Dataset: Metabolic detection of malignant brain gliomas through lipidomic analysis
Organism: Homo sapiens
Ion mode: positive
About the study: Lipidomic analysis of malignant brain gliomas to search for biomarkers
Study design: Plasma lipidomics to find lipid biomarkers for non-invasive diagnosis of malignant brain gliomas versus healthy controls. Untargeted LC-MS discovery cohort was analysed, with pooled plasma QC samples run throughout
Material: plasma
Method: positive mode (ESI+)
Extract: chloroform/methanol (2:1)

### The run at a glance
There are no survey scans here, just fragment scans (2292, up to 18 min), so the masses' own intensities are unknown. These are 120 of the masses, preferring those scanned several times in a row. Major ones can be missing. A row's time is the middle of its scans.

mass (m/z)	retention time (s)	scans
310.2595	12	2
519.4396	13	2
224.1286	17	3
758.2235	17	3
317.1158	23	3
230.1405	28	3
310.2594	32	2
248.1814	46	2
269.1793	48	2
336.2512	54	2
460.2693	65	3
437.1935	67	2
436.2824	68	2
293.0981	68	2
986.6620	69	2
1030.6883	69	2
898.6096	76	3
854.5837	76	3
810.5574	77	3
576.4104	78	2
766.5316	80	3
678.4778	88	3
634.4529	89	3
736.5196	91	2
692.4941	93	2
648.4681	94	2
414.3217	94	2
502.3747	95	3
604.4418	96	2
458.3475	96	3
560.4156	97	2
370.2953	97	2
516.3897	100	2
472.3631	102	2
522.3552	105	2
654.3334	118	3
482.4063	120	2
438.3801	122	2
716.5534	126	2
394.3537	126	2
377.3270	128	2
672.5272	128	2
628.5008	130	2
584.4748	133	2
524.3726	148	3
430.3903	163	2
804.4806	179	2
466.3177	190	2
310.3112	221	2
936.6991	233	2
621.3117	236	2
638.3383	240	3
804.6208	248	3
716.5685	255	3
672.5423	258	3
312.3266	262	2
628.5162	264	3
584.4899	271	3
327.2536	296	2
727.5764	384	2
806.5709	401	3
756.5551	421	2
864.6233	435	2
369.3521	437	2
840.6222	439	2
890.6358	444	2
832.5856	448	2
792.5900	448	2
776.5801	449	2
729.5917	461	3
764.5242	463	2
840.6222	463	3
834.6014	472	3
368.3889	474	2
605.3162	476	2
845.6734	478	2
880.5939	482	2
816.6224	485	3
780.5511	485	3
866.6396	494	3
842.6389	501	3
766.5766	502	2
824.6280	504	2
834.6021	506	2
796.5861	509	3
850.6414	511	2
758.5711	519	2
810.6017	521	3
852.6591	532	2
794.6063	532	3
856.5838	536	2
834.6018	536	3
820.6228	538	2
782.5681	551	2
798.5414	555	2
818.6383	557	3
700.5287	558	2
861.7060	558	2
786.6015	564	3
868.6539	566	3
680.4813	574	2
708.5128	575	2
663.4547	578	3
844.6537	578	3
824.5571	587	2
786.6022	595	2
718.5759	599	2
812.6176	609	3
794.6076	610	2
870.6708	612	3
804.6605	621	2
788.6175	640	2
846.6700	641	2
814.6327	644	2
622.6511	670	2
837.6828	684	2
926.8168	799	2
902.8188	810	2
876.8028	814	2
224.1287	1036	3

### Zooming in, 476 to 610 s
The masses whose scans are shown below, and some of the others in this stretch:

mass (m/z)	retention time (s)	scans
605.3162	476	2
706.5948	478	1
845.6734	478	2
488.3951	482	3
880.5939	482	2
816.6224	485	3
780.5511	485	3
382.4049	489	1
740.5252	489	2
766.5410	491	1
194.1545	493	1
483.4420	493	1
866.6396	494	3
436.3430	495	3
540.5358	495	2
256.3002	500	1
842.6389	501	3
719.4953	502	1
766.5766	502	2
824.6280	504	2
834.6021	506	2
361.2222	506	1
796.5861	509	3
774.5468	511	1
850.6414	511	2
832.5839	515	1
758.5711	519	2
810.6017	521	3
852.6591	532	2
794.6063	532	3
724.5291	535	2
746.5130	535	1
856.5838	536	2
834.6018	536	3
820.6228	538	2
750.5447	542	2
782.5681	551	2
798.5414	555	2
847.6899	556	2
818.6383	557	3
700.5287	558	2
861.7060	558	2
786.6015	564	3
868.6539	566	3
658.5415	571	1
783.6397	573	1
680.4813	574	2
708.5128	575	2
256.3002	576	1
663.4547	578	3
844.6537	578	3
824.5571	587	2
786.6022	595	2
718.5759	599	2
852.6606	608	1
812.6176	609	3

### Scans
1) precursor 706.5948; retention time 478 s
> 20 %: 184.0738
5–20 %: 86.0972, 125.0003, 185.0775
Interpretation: Best ion formula, uncertain: C39H82N2O6P+. The selected precursor is its M+1 isotope peak.

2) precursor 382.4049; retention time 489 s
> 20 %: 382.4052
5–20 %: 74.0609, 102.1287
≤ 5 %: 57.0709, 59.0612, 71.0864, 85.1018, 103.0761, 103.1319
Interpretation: [M+H]+ of C25H51NO; a weak lead is N-docosyl-N-methylacetamide, CCCCCCCCCCCCCCCCCCCCCCN(C)C(C)=O or something close to it. A better scan would help confirm this.

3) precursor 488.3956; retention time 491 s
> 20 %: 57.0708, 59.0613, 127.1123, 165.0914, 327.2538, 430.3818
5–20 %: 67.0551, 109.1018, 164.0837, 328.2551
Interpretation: Assigned product ions: 327.2538 C19H35O4+, 57.0708 C4H9+. Best ion formula, uncertain: C27H54NO6+.

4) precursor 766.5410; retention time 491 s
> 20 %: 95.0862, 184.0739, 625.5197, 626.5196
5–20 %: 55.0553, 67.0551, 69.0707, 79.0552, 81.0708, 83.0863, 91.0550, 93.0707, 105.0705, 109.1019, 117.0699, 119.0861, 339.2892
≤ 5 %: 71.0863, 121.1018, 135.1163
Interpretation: Assigned ions: 626.5196 C40H68NO4+, 184.0739 C5H15NO4P+, 95.0862 C7H11+, 81.0708 C6H9+. The ion is C43H77NO8P+.

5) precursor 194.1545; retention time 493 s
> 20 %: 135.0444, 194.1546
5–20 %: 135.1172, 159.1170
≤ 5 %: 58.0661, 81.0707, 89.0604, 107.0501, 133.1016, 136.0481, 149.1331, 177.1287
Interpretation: Losses from the precursor: H2O + NH3 to 159.1170. Fragments: 159.1170 C12H15+, 135.1172 C10H15+, 133.1016 C10H13+, 107.0501 C7H7O+, 81.0707 C6H9+, 58.0661 C3H8N+. Likely formula C12H19NO ([M+H]+, ion C12H20NO+).

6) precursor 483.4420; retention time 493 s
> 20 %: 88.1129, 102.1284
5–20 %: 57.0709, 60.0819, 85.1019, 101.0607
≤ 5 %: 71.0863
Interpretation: The ion is C30H59O4+. A better scan would help confirm this. Some main peaks are unassigned, so the spectrum may be mixed.

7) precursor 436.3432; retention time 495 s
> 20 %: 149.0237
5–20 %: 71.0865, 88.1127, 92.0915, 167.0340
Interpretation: Assigned ions: 167.0340 C8H7O4+, 149.0237 C8H5O3+, 71.0865 C5H11+. Likely formula C26H42O4 ([M+NH4]+, ion C26H46NO4+). Class: Benzene and substituted derivatives.
Ranked candidates for C26H42O4 [M+NH4]+: Dinonyl phthalate, CCCCCCCCCOC(=O)c1ccccc1C(=O)OCCCCCCCCC: 11%; Octyl decyl phthalate, CCCCCCCCCCOC(=O)c1ccccc1C(=O)OCCCCCCCC: 5%; 1-O-heptyl 2-O-undecyl benzene-1,2-dicarboxylate, CCCCCCCCCCCOC(=O)c1ccccc1C(=O)OCCCCCCC: 4%; bis(2-ethylheptyl) benzene-1,2-dicarboxylate, CCCCCC(CC)COC(=O)c1ccccc1C(=O)OCC(CC)CCCCC: 3%; not listed: 77%

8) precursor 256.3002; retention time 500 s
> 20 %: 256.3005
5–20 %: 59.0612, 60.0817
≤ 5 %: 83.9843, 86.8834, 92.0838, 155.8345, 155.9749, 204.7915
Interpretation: The ion is C17H38N+.

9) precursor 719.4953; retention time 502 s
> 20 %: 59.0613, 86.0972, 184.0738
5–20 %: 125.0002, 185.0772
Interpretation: Low-mass fragments fit 86.0972 C5H12N+, 59.0613 C2H7N2+. Formula: undetermined. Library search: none.

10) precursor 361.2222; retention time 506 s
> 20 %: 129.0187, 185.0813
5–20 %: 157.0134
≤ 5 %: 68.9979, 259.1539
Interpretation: Fragment formulas: 185.0813 C9H13O4+, 157.0134 C6H5O5+, 129.0187 C5H5O4+, 68.9979 C3HO2+. Neutral formula C18H32O7 ([M+H]+); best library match Tributyl citrate, SMILES CCCCOC(=O)CC(O)(CC(=O)OCCCC)C(=O)OCCCC.

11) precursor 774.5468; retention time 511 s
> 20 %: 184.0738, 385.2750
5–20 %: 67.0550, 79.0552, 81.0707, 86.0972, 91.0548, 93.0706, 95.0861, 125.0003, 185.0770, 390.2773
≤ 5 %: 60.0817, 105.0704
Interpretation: Peaks explained: 184.0738 C5H15NO4P+, 125.0003 C2H6O4P+, 86.0972 C5H12N+. The ion is C45H77NO7P+. Class: Glycerophospholipids.

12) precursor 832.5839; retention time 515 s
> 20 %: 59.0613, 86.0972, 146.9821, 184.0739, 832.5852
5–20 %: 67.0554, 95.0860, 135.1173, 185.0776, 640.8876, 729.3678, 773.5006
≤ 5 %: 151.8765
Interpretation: Fragment formulas: 146.9821 C2H5NaO4P+, 135.1173 C10H15+, 95.0860 C7H11+, 86.0972 C5H12N+, 67.0554 C5H7+. Best ion formula, uncertain: C46H84NNaO8P+.

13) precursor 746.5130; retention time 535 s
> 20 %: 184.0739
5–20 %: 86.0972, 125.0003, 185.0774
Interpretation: Best ion formula, uncertain: C41H74NNaO7P+. Another ion of the same compound would help confirm this.

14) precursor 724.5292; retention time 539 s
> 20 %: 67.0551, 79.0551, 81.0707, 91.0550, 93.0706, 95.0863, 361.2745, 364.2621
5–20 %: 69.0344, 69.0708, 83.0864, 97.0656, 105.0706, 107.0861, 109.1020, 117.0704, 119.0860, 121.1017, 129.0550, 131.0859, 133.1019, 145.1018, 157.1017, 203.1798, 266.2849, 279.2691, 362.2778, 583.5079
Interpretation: Fragment formulas: 364.2621 C18H39NO4P+, 361.2745 C23H37O3+. Lipid PE O-36:5 (C41H74NO7P, [M+H]+); chains and positions are not fixed.

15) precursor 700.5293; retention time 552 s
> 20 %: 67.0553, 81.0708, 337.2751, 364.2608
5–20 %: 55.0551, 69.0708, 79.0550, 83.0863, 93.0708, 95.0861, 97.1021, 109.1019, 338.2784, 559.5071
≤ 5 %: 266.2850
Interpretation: Assigned product ions: 337.2751 C21H37O3+, 95.0861 C7H11+, 93.0708 C7H9+, 81.0708 C6H9+, 69.0708 C5H9+, 67.0553 C5H7+. The ion is C39H75NO7P+.

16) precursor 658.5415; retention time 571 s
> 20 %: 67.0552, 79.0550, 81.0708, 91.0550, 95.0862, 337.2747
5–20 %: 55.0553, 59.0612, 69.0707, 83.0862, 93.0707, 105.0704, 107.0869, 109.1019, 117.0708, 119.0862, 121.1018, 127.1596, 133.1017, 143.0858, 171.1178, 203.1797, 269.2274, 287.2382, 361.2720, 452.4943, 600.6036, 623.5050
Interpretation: Assigned ions: 337.2747 C21H37O3+, 67.0552 C5H7+. Likely formula C41H68O5 ([M+NH4]+, ion C41H72NO5+).

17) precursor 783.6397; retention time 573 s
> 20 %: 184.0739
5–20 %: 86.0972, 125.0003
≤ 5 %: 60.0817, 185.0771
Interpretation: Assigned ions: 184.0739 C5H15NO4P+, 125.0003 C2H6O4P+, 86.0972 C5H12N+, 60.0817 C3H10N+. Lipid: SM 40:3;O2 (C45H87N2O6P, [M+H]+).

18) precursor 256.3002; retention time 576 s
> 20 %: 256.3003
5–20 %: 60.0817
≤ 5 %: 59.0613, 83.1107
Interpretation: The ion is C17H38N+. Class: Organonitrogen compounds.

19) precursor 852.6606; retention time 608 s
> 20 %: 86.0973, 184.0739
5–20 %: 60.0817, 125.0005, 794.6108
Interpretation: Low-mass fragments fit 86.0973 C5H12N+, 60.0817 C3H10N+. Formula: undetermined. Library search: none.

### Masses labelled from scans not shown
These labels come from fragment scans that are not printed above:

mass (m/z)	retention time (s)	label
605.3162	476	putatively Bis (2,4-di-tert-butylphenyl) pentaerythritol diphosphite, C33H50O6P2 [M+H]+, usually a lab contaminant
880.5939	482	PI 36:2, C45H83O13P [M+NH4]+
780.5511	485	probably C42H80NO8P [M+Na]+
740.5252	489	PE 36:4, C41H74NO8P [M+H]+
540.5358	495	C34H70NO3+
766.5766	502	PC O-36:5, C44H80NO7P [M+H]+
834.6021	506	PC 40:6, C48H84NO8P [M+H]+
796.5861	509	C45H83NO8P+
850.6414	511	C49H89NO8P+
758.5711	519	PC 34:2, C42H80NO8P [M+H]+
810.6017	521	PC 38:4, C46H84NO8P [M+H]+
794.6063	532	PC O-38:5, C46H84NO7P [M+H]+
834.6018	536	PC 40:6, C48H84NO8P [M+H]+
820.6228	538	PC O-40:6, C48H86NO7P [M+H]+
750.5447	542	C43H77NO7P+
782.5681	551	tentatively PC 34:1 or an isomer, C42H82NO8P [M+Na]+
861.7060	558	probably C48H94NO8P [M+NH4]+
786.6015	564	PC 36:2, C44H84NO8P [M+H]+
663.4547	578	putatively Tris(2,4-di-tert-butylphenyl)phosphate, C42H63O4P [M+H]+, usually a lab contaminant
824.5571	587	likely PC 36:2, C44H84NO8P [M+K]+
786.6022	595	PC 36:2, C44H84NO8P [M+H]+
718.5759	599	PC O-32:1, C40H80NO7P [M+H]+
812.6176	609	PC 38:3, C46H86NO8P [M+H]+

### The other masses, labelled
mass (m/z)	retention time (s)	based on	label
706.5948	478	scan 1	perhaps an isotope peak of C39H82N2O6P+
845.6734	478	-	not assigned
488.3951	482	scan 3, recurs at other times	tentatively C27H54NO6+ (perhaps background, or a peak's tail)
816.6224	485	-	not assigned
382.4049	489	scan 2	tentatively N-docosyl-N-methylacetamide or an isomer, C25H51NO [M+H]+
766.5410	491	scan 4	C43H77NO8P+
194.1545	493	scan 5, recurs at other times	probably C12H19NO [M+H]+ (perhaps background, or a peak's tail)
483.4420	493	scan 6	probably C30H59O4+ (the spectrum may be mixed)
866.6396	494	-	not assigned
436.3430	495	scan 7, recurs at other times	probably C26H42O4 [M+NH4]+ (perhaps background, or a peak's tail)
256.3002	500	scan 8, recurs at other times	probably C17H38N+ (perhaps background, or a peak's tail)
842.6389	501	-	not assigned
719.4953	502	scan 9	not assigned
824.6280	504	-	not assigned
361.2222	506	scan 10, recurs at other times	putatively Tributyl citrate, C18H32O7 [M+H]+, usually a lab contaminant (perhaps background, or a peak's tail)
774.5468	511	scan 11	C45H77NO7P+
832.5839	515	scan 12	tentatively C46H84NNaO8P+
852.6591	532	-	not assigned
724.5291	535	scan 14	PE O-36:5, C41H74NO7P [M+H]+
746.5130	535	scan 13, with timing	probably [M+Na]+ of the molecule that gives 724.5291 (PE O-36:5)
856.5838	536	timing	probably [M+Na]+ of the molecule that gives 834.6018 (PC 40:6)
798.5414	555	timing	probably [M+K]+ of the molecule that gives 782.5681 (tentatively PC 34:1 or an isomer)
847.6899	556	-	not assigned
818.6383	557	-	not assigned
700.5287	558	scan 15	C39H75NO7P+
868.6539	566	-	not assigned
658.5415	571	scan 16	probably C41H68O5 [M+NH4]+
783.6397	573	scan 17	SM 40:3;O2, C45H87N2O6P [M+H]+
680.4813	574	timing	probably [M+NH4]+ of the molecule that gives 663.4547 (putatively Tris(2,4-di-tert-butylphenyl)phosphate), usually a lab contaminant
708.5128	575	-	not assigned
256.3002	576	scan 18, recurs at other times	C17H38N+ (perhaps background, or a peak's tail)
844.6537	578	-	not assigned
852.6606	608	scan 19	not assigned

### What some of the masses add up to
- At 535 s, 2 masses probably come from one molecule, PE O-36:5 (C41H74NO7P): 724.5291 [M+H]+ and 746.5130 [M+Na]+.
- At 536 s, 2 masses probably come from one molecule, PC 40:6 (C48H84NO8P): 834.6018 [M+H]+ and 856.5838 [M+Na]+.
- At 551 s, 2 masses probably come from one molecule, tentatively PC 34:1 or an isomer (C42H82NO8P): 782.5681 [M+Na]+ and 798.5414 [M+K]+.
- At 578 s, 2 masses probably come from one molecule, putatively Tris(2,4-di-tert-butylphenyl)phosphate (C42H63O4P), usually a lab contaminant: 663.4547 [M+H]+ and 680.4813 [M+NH4]+.